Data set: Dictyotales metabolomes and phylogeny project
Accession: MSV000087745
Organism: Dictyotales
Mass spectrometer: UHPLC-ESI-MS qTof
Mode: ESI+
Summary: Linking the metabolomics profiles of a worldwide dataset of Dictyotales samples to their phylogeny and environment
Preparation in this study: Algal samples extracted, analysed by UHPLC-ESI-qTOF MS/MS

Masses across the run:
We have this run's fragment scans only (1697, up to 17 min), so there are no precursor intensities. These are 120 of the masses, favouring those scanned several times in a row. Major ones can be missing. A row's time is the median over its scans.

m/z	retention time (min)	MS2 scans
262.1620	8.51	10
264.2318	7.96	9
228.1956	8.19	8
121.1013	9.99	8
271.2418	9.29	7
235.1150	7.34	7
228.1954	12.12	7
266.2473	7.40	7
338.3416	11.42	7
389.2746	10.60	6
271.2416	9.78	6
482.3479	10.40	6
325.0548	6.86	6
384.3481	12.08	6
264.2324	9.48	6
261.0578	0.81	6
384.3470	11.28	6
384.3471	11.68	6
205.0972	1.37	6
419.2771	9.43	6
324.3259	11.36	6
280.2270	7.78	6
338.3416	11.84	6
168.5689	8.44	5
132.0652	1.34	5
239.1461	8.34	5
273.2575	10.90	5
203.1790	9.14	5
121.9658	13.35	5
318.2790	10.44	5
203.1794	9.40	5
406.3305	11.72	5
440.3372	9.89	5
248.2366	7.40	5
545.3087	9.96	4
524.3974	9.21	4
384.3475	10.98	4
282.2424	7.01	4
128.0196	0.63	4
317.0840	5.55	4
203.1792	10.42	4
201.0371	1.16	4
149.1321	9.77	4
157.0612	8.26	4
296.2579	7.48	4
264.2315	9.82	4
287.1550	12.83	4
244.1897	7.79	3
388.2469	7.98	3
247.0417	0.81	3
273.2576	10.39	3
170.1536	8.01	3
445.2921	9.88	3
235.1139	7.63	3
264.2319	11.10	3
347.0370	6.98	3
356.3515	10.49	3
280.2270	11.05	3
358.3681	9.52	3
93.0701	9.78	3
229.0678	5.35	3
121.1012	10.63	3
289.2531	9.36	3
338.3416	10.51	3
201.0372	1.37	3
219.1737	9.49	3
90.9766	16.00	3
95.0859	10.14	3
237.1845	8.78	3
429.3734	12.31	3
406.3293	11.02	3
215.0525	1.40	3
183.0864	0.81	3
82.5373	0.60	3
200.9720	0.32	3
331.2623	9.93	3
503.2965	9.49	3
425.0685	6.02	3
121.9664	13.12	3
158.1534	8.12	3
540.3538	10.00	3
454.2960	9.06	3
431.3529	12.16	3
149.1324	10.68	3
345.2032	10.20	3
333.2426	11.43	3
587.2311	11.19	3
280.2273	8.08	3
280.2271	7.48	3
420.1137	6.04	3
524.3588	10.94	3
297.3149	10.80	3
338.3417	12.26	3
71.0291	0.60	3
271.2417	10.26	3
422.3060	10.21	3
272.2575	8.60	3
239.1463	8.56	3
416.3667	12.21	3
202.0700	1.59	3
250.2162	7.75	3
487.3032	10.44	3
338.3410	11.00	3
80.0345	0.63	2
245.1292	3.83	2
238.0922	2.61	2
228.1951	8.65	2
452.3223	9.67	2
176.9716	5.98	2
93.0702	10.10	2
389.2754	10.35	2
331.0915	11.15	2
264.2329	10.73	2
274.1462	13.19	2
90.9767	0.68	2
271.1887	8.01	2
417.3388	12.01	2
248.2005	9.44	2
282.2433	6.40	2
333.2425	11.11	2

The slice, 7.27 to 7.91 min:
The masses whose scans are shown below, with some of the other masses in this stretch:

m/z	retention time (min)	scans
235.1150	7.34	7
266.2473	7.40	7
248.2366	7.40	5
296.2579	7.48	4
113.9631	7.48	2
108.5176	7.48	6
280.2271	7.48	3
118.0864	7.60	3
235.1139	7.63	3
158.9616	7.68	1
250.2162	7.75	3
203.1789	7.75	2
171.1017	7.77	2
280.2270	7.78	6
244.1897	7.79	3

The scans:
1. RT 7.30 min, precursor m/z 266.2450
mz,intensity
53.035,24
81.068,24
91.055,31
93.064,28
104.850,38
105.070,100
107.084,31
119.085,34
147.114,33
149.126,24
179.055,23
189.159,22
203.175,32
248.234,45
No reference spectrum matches. Formula: undetermined.

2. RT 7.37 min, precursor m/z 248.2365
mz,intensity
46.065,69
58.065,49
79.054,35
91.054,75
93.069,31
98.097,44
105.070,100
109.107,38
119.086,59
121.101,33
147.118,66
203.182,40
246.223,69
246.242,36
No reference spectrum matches. Formula: undetermined. By mass alone: 147.118 C11H15+, 121.101 C9H13+, 119.086 C9H11+, 105.070 C8H9+, 98.097 C6H12N+, 93.069 C7H9+, 91.054 C7H7+, 79.054 C6H7+, 58.065 C3H8N+, 46.065 C2H8N+. Often a marker: 91.054 (benzyl or tropylium); isomers are possible.

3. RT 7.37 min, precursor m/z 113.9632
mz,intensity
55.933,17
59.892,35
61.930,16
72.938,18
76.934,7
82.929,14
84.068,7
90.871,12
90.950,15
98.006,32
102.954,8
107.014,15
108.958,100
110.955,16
Reads as inorganic or metal-containing ion. Confidence 0.65.

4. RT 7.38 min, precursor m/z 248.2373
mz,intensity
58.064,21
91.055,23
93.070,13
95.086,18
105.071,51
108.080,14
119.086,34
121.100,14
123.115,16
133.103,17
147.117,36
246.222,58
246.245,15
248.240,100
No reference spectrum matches. Formula candidates: C17H30N+, score 0.81. Under C17H30N+: fragments: 147.117 C11H15+, 119.086 C9H11+, 108.080 C7H10N+, 105.071 C8H9+, 95.086 C7H11+, 93.070 C7H9+, 91.055 C7H7+.

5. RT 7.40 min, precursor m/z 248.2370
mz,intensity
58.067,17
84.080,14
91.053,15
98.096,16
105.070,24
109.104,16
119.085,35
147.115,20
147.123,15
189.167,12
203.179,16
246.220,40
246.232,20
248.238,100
Tentative composition C17H30N+.

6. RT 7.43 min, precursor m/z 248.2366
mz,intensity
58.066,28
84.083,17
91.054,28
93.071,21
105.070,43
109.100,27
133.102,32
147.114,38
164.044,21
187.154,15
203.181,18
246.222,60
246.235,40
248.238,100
The ion is C17H30N+.

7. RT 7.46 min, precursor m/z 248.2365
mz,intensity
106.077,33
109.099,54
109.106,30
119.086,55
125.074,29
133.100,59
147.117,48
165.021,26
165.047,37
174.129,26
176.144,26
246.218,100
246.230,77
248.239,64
Tentative composition C17H30N+. Some main peaks are unassigned, so the spectrum may be mixed.

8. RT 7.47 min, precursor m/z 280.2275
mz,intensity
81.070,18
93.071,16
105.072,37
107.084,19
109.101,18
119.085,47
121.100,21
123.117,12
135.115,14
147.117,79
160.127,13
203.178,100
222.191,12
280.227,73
Tentative composition C17H30NO2+. A better scan would help confirm this.

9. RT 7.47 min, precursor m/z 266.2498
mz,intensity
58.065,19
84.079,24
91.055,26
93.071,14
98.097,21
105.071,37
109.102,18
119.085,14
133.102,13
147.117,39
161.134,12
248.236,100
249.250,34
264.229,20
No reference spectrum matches. Formula: undetermined. By mass alone: 98.097 C6H12N+, 58.065 C3H8N+.

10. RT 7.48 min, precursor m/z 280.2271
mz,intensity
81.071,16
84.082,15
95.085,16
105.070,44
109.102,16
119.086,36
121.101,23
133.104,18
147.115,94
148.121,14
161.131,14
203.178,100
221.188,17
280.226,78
The ion is C17H30NO2+. A better scan would help confirm this.

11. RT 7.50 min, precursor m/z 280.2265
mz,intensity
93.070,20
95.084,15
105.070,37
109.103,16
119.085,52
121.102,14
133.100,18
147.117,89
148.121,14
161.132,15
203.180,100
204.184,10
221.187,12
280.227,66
The ion is C17H30NO2+. Confidence 1.00.
Peaks:
m/z 280.227 C17H30NO2+ (precursor)
m/z 203.180 C15H23+ (loss of C2H7NO2)
m/z 161.132 C12H17+
m/z 147.117 C11H15+
m/z 133.100 C10H13+
m/z 119.085 C9H11+
m/z 105.070 C8H9+
m/z 93.070 C7H9+

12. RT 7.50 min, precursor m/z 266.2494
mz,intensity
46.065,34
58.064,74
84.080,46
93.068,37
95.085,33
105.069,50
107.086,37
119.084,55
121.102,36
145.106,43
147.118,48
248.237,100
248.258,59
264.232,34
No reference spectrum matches. Formula: undetermined. By mass alone: 121.102 C9H13+, 107.086 C8H11+, 46.065 C2H8N+.

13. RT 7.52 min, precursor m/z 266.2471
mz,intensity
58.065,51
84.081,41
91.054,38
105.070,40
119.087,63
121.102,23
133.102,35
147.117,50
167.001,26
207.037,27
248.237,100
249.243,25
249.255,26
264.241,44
The ion is C17H32NO+. Some main peaks are unassigned, so the spectrum may be mixed.

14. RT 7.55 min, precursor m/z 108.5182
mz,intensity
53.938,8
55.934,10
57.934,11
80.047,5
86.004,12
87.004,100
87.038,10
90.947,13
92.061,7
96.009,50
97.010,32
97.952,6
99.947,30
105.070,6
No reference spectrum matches. Formula: undetermined.

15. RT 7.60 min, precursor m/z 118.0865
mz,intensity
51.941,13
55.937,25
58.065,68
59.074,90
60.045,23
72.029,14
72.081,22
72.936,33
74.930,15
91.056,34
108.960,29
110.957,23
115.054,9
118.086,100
Tentative composition C5H12NO2+. Confidence 0.87.
Peaks:
m/z 118.086 C5H12NO2+ (precursor)
m/z 72.081 C4H10N+ (loss of CH2O2)
m/z 60.045 C2H6NO+ (loss of C3H6O)
m/z 58.065 C3H8N+ (loss of C2H4O2)

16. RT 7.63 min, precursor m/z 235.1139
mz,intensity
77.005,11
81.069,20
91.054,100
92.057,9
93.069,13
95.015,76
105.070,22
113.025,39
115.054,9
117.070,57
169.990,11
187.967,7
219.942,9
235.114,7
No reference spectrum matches. Formula: undetermined. By mass alone: 117.070 C9H9+, 115.054 C9H7+, 105.070 C8H9+, 93.069 C7H9+, 91.054 C7H7+, 81.069 C6H9+. Often a marker: 91.054 (benzyl or tropylium); isomers are possible.

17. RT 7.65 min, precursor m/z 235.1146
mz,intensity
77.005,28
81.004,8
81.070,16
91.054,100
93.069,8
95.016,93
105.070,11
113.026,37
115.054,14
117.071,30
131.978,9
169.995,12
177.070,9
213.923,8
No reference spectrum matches. Formula: undetermined. By mass alone: 117.071 C9H9+, 115.054 C9H7+, 105.070 C8H9+, 91.054 C7H7+, 81.070 C6H9+. Often a marker: 91.054 (benzyl or tropylium); isomers are possible.

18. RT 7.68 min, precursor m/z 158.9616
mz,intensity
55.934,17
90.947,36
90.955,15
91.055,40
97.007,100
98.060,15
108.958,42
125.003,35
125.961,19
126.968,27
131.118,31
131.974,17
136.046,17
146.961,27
Reads as salt cluster ion. A better scan would help confirm this. Confidence 0.77.

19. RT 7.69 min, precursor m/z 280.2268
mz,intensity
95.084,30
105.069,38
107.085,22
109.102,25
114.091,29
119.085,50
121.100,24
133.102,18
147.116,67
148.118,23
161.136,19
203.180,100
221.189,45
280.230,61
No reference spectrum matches. Formula candidates: C17H30NO2+, score 0.63. If right, neutral C17H29NO2, [M+H]+. Under C17H30NO2+: assigned product ions: 221.189 C15H25O+, 203.180 C15H23+, 147.116 C11H15+, 133.102 C10H13+, 119.085 C9H11+, 114.091 C6H12NO+, 109.102 C8H13+, 107.085 C8H11+, 105.069 C8H9+.

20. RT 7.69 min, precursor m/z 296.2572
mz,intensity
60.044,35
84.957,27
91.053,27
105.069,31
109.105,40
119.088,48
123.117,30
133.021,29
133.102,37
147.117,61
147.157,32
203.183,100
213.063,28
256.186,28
Tentative composition C18H34NO2+. Some main peaks are unassigned, so the spectrum may be mixed.

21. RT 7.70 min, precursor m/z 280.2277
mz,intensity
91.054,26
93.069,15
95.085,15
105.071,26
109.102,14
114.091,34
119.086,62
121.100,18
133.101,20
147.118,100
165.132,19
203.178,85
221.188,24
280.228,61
The ion is C17H30NO2+. A better scan would help confirm this.

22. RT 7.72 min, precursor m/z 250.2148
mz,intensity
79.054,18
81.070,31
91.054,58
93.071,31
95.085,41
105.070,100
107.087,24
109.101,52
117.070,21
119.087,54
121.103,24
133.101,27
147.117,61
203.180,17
The ion is C16H28NO+. Confidence 1.00.
Peaks:
m/z 203.180 C15H23+ (loss of CH5NO)
m/z 147.117 C11H15+
m/z 133.101 C10H13+
m/z 117.070 C9H9+
m/z 109.101 C8H13+
m/z 107.087 C8H11+
m/z 105.070 C8H9+
m/z 95.085 C7H11+
m/z 93.071 C7H9+
m/z 91.054 C7H7+
m/z 81.070 C6H9+
m/z 79.054 C6H7+

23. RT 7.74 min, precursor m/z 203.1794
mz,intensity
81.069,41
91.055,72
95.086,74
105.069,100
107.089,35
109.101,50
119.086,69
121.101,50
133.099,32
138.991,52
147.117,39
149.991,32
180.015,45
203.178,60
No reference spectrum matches. Formula candidates: C15H23+, score 0.83. Under C15H23+: assigned product ions: 147.117 C11H15+, 121.101 C9H13+, 119.086 C9H11+, 109.101 C8H13+, 105.069 C8H9+, 95.086 C7H11+, 91.055 C7H7+, 81.069 C6H9+. Losses from the precursor: C4H8 to 147.117.

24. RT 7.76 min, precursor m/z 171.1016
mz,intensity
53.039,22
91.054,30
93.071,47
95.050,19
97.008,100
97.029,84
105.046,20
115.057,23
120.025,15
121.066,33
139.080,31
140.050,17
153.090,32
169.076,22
Ion C9H15O3+, likely [M+H]+ of C9H14O3; structure open.

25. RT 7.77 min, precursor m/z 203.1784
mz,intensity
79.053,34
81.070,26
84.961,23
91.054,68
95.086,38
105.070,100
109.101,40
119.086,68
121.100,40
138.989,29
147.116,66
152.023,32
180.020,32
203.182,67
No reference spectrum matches. Formula candidates: C15H23+, score 0.62. Under C15H23+: assigned product ions: 147.116 C11H15+, 121.100 C9H13+, 119.086 C9H11+, 109.101 C8H13+, 105.070 C8H9+, 95.086 C7H11+, 91.054 C7H7+, 81.070 C6H9+. Losses from the precursor: C4H8 to 147.116.

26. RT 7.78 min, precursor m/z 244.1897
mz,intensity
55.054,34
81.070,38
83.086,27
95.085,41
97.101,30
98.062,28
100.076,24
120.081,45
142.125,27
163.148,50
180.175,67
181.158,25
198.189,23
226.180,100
Ion C13H26NO3+, likely [M+H]+ of C13H25NO3; structure open. Confidence 0.82.
Structure candidates for C13H25NO3 [M+H]+, most likely first:
0.14 N-Undecanoylglycine, CCCCCCCCCCC(=O)NCC(=O)O
0.86 none of these
Peaks:
m/z 226.180 C13H24NO2+ (loss of H2O)
m/z 181.158 C12H21O+ (loss of CH5NO2)
m/z 180.175 C12H22N+ (loss of CH2O2 + H2O)
m/z 163.148 C12H19+
m/z 120.081 C8H10N+
m/z 100.076 C5H10NO+
m/z 97.101 C7H13+
m/z 95.085 C7H11+
m/z 83.086 C6H11+
m/z 81.070 C6H9+
m/z 55.054 C4H7+

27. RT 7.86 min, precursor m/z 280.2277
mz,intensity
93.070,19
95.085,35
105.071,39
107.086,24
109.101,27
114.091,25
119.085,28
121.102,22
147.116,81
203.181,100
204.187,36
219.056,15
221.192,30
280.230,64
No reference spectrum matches. Formula: undetermined. By mass alone: 119.085 C9H11+, 109.101 C8H13+, 107.086 C8H11+, 105.071 C8H9+, 95.085 C7H11+, 93.070 C7H9+.

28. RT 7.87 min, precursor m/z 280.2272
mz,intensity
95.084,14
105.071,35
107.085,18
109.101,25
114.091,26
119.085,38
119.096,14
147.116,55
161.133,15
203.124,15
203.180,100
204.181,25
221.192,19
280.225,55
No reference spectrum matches. Formula: undetermined. By mass alone: 161.133 C12H17+, 147.116 C11H15+, 109.101 C8H13+, 107.085 C8H11+.

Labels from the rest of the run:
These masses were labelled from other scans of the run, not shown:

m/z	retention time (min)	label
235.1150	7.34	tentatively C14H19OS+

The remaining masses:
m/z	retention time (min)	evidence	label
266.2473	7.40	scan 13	probably C17H32NO+ (the spectrum may be mixed)
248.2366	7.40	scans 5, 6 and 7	tentatively C17H30N+
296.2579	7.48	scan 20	tentatively C18H34NO2+ (the spectrum may be mixed)
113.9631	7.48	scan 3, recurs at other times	probably an inorganic or metal-containing ion (perhaps background, or a peak's tail)
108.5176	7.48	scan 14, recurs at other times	unknown (perhaps background, or a peak's tail)
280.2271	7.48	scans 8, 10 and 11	tentatively C17H30NO2+
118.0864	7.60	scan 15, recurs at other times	tentatively C5H12NO2+ (perhaps background, or a peak's tail)
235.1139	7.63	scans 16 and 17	unknown
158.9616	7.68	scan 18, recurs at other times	probably a salt cluster ion (perhaps background, or a peak's tail)
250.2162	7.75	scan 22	C16H28NO+
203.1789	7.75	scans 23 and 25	unknown
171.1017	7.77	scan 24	probably C9H14O3 [M+H]+
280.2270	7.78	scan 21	probably C17H30NO2+
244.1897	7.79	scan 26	probably C13H25NO3 [M+H]+